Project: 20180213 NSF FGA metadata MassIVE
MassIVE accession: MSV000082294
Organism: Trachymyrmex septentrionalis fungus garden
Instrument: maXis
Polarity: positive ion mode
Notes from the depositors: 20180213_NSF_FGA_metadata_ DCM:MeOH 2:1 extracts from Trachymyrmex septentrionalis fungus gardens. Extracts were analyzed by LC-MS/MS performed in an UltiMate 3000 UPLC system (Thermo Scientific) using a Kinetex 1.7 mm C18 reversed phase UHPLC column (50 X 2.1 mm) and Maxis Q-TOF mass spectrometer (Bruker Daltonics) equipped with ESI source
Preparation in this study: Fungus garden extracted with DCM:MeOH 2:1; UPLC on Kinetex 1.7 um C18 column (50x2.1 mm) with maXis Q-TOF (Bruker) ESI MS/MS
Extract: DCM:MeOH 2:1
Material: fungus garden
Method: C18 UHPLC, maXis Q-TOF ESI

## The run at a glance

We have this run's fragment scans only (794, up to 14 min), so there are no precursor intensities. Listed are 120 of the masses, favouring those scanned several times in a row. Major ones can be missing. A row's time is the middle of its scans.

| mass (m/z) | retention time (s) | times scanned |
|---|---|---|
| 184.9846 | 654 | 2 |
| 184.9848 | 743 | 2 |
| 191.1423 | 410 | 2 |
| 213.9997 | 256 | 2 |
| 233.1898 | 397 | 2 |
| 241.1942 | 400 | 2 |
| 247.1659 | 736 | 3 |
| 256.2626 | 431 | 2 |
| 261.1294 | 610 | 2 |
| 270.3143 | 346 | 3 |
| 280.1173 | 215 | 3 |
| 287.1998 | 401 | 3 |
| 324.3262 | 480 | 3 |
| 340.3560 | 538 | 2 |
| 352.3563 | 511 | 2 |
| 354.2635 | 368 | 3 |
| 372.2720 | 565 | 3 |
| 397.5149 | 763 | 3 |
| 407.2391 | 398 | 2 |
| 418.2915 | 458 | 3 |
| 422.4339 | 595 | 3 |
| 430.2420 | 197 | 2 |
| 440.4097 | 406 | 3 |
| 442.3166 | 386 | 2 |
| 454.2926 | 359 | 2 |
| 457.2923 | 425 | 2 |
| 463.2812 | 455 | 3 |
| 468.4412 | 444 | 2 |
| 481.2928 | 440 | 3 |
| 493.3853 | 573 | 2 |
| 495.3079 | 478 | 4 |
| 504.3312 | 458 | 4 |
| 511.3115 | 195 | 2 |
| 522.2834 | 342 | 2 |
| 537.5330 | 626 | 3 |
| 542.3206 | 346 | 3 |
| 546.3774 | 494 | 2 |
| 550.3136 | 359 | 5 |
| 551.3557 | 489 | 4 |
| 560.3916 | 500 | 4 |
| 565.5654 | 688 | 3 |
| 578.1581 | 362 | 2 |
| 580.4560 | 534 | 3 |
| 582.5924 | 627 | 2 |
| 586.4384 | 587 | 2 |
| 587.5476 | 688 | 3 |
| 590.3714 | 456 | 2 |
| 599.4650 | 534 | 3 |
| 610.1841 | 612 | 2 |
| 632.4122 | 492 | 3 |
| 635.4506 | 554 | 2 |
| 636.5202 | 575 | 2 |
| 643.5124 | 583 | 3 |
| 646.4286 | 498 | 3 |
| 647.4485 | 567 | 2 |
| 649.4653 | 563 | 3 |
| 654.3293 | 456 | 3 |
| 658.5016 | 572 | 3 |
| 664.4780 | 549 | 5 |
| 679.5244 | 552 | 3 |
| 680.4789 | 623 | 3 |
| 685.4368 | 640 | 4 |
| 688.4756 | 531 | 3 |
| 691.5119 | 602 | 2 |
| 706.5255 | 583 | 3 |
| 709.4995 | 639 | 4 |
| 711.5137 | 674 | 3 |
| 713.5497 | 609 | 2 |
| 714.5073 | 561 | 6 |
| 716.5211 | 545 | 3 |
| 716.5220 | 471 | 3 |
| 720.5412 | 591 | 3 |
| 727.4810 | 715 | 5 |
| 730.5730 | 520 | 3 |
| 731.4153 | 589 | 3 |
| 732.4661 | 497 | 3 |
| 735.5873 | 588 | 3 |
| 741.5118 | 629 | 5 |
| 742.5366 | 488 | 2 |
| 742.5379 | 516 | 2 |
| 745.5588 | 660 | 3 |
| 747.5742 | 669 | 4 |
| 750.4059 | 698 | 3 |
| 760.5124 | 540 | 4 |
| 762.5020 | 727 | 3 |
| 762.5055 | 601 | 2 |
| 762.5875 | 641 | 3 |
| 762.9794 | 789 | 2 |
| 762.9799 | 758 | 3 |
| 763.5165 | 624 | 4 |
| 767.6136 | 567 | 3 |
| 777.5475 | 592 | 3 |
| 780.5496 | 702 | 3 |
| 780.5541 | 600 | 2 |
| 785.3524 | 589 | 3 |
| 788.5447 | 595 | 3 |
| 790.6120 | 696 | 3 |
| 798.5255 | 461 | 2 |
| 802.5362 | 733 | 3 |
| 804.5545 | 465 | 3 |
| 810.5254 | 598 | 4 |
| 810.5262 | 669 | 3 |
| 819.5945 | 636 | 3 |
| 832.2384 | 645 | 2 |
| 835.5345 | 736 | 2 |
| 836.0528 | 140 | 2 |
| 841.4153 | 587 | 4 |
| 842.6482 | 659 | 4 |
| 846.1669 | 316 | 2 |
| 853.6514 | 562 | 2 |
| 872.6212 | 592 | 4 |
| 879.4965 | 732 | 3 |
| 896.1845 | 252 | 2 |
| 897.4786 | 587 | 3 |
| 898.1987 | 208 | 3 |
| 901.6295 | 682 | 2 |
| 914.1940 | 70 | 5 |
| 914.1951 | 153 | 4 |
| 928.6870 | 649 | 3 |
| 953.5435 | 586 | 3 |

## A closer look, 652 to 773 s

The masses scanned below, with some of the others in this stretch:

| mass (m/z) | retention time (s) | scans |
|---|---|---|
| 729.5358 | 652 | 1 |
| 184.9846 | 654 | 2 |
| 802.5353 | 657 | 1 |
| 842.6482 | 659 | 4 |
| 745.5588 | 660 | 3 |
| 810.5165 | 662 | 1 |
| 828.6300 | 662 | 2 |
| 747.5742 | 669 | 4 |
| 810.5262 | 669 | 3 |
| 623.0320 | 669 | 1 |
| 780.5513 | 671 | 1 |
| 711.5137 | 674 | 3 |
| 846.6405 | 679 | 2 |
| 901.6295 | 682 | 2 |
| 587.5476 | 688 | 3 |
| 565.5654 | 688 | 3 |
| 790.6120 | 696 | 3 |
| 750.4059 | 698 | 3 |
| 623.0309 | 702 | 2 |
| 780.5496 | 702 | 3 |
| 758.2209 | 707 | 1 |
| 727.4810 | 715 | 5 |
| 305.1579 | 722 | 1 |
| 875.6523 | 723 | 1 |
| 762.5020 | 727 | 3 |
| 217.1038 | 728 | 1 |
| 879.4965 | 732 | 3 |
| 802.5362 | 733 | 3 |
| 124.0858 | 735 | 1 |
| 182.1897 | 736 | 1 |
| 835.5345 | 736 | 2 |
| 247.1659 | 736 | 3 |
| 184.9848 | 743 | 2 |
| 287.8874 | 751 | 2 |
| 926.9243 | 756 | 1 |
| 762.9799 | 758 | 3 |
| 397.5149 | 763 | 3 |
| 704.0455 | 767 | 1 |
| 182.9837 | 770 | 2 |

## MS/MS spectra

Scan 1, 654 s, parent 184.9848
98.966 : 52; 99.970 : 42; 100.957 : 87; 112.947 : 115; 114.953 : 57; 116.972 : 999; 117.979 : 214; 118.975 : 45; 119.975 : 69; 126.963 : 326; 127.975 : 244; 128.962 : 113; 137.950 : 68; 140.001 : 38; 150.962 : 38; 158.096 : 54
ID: Likely inorganic or metal-containing ion. Estimated probability 0.80.

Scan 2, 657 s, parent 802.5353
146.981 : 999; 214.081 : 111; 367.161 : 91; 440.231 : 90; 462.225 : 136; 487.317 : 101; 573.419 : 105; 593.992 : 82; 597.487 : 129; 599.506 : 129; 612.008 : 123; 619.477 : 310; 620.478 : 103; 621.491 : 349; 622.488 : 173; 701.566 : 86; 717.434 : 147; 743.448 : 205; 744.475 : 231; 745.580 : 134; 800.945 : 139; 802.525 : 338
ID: Tentative composition C44H78NNaO8P+. Estimated probability 0.58. Likely class: Glycerophospholipids.
Assigned peaks: m/z 146.981 C2H5NaO4P+ | m/z 622.488 C35H70NNaO4P+ loss of C9H8O4 | m/z 802.525 precursor

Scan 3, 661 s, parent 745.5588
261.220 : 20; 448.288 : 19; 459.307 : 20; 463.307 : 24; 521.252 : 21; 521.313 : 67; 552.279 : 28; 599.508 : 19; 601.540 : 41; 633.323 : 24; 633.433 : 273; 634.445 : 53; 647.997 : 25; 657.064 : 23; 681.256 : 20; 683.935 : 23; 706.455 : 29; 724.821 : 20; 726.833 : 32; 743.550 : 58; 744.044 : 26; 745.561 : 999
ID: Formula candidates: C45H77O8+ 0.22.

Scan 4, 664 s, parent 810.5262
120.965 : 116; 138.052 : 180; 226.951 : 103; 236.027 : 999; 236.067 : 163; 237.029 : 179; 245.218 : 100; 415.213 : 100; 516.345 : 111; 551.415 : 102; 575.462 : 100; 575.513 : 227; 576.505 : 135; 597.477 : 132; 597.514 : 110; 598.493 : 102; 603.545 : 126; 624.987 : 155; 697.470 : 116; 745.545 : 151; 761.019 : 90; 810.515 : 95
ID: Likely formula C42H78NO10P ([M+Na]+, ion C42H78NNaO10P+). A better scan would help confirm this. Estimated probability 0.77.
Assigned peaks: m/z 138.052 C5H9NNaO2+ | m/z 810.515 precursor

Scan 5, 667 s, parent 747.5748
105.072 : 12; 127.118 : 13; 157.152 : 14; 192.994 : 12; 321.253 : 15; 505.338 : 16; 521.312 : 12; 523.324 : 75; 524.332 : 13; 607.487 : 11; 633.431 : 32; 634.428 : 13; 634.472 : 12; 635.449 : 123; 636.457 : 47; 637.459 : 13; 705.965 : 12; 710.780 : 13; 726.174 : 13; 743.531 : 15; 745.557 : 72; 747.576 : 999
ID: Formula candidates: C43H80NaO8+ 0.08.

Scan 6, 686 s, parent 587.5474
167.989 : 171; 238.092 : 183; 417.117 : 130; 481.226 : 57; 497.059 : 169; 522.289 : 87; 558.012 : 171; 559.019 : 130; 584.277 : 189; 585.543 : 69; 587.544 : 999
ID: Composition C36H72N2NaO2+; not identified further. This ion alone may not settle the call.

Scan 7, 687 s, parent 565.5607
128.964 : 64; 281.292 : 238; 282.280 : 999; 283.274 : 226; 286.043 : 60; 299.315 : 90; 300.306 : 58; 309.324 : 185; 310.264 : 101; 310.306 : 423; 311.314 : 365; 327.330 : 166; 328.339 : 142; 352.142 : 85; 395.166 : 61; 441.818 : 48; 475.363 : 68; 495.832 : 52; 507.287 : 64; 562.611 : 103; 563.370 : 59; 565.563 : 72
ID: [M+H]+ of C36H72N2O2; a weak lead is N-[2-(hexadecanoylamino)ethyl]octadecanamide, CCCCCCCCCCCCCCCCCC(=O)NCCNC(=O)CCCCCCCCCCCCCCC or something close to it. A better scan would help confirm this. Estimated probability 0.68.
Assigned peaks: m/z 281.292 C18H37N2+ | m/z 282.280 C18H36NO+ | m/z 283.274 C17H35N2O+ | m/z 309.324 C20H41N2+ | m/z 565.563 precursor

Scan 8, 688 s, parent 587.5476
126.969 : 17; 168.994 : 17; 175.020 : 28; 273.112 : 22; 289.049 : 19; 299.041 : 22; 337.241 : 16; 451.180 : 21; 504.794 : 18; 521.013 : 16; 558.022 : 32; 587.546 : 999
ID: Comes out with scan 7, and together they fit one molecule, C36H72N2O2, as [M+H]+ there and [M+Na]+ here. So this ion is probably C36H72N2NaO2+.

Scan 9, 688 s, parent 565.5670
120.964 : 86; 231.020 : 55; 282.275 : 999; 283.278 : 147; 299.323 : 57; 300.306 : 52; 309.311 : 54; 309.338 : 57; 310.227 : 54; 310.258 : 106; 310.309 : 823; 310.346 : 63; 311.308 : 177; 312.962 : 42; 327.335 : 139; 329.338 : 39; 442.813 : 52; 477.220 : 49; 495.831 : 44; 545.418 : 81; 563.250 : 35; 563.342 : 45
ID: Tentative composition C36H73N2O2+. Much of the strong signal is not assigned to this ion.

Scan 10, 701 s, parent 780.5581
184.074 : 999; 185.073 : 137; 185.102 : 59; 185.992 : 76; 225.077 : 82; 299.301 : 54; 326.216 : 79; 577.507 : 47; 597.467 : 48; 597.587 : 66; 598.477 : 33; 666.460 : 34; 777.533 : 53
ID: Tentatively the lipid PC 36:5 (C44H78NO8P, [M+H]+). A better scan would help confirm this. Estimated probability 0.66.
Assigned peaks: m/z 225.077 C11H13O5+

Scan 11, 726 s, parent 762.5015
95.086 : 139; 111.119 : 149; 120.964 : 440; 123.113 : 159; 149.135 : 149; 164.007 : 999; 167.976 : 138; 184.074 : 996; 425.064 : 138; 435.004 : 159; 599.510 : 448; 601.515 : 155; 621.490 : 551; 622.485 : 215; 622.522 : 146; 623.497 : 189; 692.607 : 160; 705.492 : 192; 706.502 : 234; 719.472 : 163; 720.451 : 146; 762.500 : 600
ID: Tentative composition C41H74NNaO8P+.

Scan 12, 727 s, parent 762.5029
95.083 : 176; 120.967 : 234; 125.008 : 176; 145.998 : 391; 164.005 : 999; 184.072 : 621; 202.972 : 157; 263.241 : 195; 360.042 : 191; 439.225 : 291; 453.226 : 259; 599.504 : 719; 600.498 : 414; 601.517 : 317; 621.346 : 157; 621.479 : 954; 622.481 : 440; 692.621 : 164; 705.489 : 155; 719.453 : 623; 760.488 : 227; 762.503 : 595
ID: Tentative composition C41H74NNaO8P+. Estimated probability 0.75. Likely class: Glycerophospholipids.
Assigned peaks: m/z 120.967 C2H2O4P+ | m/z 145.998 C2H6NNaO3P+ | m/z 202.972 C4H5NaO6P+ | m/z 439.225 C23H36O6P+ | m/z 621.346 C32H55NaO8P+ loss of C9H19N | m/z 705.489 C41H70O7P+ | m/z 762.503 precursor

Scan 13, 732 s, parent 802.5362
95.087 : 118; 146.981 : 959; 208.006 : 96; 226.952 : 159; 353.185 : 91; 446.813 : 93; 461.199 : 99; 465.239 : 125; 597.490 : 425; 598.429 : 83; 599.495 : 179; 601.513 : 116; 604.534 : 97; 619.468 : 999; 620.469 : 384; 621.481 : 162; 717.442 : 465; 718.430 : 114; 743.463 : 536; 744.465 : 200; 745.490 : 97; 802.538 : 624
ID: Likely the lipid PC 38:8 (C46H76NO8P, [M+H]+). Estimated probability 0.75.
Assigned peaks: m/z 353.185 C19H30O4P+ | m/z 465.239 C25H38O6P+ | m/z 717.442 C41H66O8P+ loss of C5H11N | m/z 743.463 C43H68O8P+ loss of C3H9N | m/z 802.538 precursor

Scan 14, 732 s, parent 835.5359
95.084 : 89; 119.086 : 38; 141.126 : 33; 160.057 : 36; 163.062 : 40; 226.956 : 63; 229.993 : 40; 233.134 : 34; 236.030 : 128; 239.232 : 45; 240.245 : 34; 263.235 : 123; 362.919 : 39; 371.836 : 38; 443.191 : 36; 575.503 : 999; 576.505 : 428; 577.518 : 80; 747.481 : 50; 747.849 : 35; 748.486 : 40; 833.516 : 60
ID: Likely formula C43H79O13P ([M+H]+, ion C43H80O13P+). Estimated probability 0.75. Likely class: Glycerophospholipids.
Assigned peaks: m/z 95.084 C7H11+ | m/z 263.235 C18H31O+ | m/z 575.503 C37H67O4+ | m/z 577.518 C37H69O4+

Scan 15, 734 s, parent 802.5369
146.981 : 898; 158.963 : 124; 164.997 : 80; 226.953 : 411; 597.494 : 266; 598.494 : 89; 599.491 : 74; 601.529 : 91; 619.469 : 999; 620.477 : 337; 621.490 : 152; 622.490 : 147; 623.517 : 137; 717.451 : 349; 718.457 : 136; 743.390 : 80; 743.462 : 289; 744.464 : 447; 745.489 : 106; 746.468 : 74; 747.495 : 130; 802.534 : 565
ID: Tentatively the lipid PC 38:8 (C46H76NO8P, [M+H]+). Estimated probability 0.58.
Assigned peaks: m/z 621.490 C41H65O4+ loss of C5H12NO4P | m/z 622.490 C37H69NO4P+ loss of C9H8O4 | m/z 717.451 C41H66O8P+ loss of C5H11N | m/z 718.457 C44H65NO5P+ | m/z 743.462 C43H68O8P+ loss of C3H9N | m/z 744.464 C42H67NO8P+ loss of C4H10 | m/z 747.495 C43H72O8P+ loss of C3H5N | m/z 802.534 precursor

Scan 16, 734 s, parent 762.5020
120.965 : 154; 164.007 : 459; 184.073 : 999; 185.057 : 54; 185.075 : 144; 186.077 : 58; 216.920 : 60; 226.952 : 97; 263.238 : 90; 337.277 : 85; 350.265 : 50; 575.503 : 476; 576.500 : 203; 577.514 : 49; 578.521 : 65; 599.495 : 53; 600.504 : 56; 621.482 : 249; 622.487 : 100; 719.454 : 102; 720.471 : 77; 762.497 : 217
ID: Tentative composition C41H74NNaO8P+. Estimated probability 0.59. Likely class: Glycerophospholipids.
Assigned peaks: m/z 164.007 C2H8NNaO4P+ | m/z 263.238 C18H31O+ | m/z 350.265 C19H37NNaO3+ | m/z 576.500 C36H66NO4+ loss of C5H8NaO4P | m/z 621.482 C39H66NaO4+ loss of C2H8NO4P | m/z 762.497 precursor

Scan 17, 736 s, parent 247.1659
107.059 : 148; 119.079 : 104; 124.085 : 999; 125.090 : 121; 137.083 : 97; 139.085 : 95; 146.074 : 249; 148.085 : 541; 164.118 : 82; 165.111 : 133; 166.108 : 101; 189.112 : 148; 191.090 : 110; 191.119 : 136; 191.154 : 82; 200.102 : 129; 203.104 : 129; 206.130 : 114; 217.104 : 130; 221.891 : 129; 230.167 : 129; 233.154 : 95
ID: Composition C12H19N6+; not identified further. A better scan would help confirm this. Estimated probability 0.93.
Assigned peaks: m/z 107.059 C6H7N2+ loss of C6H12N4 | m/z 124.085 C6H10N3+ loss of C6H9N3 | m/z 137.083 C6H9N4+ loss of C6H10N2 | m/z 148.085 C8H10N3+ loss of C4H9N3 | m/z 164.118 C9H14N3+ loss of C3H5N3 | m/z 166.108 C7H12N5+ loss of C5H7N | m/z 189.112 C10H13N4+ loss of C2H6N2 | m/z 203.104 C9H11N6+ loss of C3H8

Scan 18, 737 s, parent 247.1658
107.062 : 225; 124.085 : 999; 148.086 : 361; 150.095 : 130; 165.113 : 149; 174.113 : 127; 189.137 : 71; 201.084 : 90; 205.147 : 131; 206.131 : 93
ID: Composition C12H19N6+; not identified further. A better scan would help confirm this. Much of the strong signal is not assigned to this ion.

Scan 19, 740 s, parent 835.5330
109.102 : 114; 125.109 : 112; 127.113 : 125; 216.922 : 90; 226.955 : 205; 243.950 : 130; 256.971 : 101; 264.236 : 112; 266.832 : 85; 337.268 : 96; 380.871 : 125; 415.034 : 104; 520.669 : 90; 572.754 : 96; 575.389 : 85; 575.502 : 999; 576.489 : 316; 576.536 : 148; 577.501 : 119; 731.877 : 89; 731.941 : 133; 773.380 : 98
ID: Likely formula C43H79O13P ([M+H]+, ion C43H80O13P+). Estimated probability 0.75. Likely class: Glycerophospholipids.
Assigned peaks: m/z 109.102 C8H13+ | m/z 575.389 C27H60O10P+ | m/z 575.502 C37H67O4+

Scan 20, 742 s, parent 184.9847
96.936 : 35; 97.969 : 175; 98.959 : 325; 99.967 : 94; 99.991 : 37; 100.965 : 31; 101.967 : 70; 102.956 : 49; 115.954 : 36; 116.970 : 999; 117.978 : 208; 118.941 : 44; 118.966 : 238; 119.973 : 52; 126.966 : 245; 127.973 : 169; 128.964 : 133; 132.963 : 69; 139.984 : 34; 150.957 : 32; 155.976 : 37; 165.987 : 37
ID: Likely inorganic or metal-containing ion. Estimated probability 0.80.

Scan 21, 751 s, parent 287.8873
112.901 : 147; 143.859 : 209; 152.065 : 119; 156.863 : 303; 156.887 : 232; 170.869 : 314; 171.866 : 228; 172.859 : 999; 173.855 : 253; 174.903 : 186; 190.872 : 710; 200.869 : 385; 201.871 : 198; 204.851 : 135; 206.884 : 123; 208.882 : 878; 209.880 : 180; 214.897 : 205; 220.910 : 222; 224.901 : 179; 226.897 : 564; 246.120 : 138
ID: Tentative composition C5H4BrN3NaOS2+. A better scan would help confirm this. Much of the strong signal is not assigned to this ion.

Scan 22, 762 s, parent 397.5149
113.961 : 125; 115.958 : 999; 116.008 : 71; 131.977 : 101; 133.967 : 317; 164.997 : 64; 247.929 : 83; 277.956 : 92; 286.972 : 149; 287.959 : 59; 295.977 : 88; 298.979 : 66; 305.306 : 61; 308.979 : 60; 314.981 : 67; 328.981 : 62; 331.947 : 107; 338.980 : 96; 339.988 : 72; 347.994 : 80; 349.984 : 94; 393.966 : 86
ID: Likely inorganic or metal-containing ion. A better scan would help confirm this. Estimated probability 0.68.

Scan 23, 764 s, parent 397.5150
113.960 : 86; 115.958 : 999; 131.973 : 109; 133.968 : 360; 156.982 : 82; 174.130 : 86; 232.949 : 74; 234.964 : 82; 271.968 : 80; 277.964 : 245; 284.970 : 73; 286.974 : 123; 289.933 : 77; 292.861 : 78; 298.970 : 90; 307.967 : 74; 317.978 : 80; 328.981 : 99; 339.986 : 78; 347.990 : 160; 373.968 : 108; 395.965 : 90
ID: Likely inorganic or metal-containing ion. A better scan would help confirm this. Estimated probability 0.72.

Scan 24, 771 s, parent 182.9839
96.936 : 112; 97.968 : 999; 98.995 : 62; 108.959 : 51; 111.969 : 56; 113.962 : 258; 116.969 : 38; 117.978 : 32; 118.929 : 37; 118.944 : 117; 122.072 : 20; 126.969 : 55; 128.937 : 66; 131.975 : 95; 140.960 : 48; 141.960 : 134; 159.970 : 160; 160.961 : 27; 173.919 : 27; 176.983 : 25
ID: Likely inorganic or metal-containing ion. Estimated probability 0.80.

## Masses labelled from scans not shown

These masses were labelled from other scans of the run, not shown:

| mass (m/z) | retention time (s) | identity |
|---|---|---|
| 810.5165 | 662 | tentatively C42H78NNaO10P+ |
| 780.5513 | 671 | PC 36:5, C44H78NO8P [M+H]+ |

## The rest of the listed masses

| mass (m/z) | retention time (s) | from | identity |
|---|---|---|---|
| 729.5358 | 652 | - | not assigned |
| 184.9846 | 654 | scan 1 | probably an inorganic or metal-containing ion |
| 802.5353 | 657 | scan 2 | tentatively C44H78NNaO8P+ |
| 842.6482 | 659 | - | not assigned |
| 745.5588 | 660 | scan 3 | not assigned |
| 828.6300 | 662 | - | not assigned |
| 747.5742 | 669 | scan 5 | not assigned |
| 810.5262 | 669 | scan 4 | probably C42H78NO10P [M+Na]+ |
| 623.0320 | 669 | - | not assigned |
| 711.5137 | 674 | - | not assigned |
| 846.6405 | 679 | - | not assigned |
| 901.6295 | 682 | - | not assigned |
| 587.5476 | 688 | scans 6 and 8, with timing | probably [M+Na]+ of the molecule that gives 565.5654 (tentatively N-[2-(hexadecanoylamino)ethyl]octadecanamide or an isomer), usually a lab contaminant |
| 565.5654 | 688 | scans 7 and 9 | tentatively N-[2-(hexadecanoylamino)ethyl]octadecanamide or an isomer, C36H72N2O2 [M+H]+, usually a lab contaminant |
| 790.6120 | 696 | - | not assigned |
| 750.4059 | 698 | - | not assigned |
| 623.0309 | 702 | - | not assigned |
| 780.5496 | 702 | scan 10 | tentatively PC 36:5, C44H78NO8P [M+H]+ |
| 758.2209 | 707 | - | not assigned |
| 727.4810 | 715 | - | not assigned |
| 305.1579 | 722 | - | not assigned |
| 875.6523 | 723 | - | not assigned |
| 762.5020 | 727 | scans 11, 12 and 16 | tentatively C41H74NNaO8P+ |
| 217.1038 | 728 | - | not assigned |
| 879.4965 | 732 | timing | probably [M+2Na-H]+ of the molecule that gives 835.5345 (C43H79O13P) |
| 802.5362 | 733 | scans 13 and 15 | likely PC 38:8, C46H76NO8P [M+H]+ |
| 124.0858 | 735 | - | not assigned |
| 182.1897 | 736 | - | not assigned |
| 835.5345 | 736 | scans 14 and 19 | probably C43H79O13P [M+H]+ |
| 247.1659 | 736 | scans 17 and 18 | probably C12H19N6+ |
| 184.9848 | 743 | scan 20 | probably an inorganic or metal-containing ion |
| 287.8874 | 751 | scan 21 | tentatively C5H4BrN3NaOS2+ (the spectrum may be mixed) |
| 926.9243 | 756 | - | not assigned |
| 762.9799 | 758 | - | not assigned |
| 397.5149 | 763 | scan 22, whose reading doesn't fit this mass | not assigned |
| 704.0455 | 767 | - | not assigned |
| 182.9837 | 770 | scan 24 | probably an inorganic or metal-containing ion |

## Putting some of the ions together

- At 688 s, 2 masses probably come from one molecule, tentatively N-[2-(hexadecanoylamino)ethyl]octadecanamide or an isomer (C36H72N2O2), usually a lab contaminant: 565.5654 [M+H]+ and 587.5476 [M+Na]+.
- At 736 s, 2 masses probably come from one molecule, C43H79O13P: 835.5345 [M+H]+ and 879.4965 [M+2Na-H]+.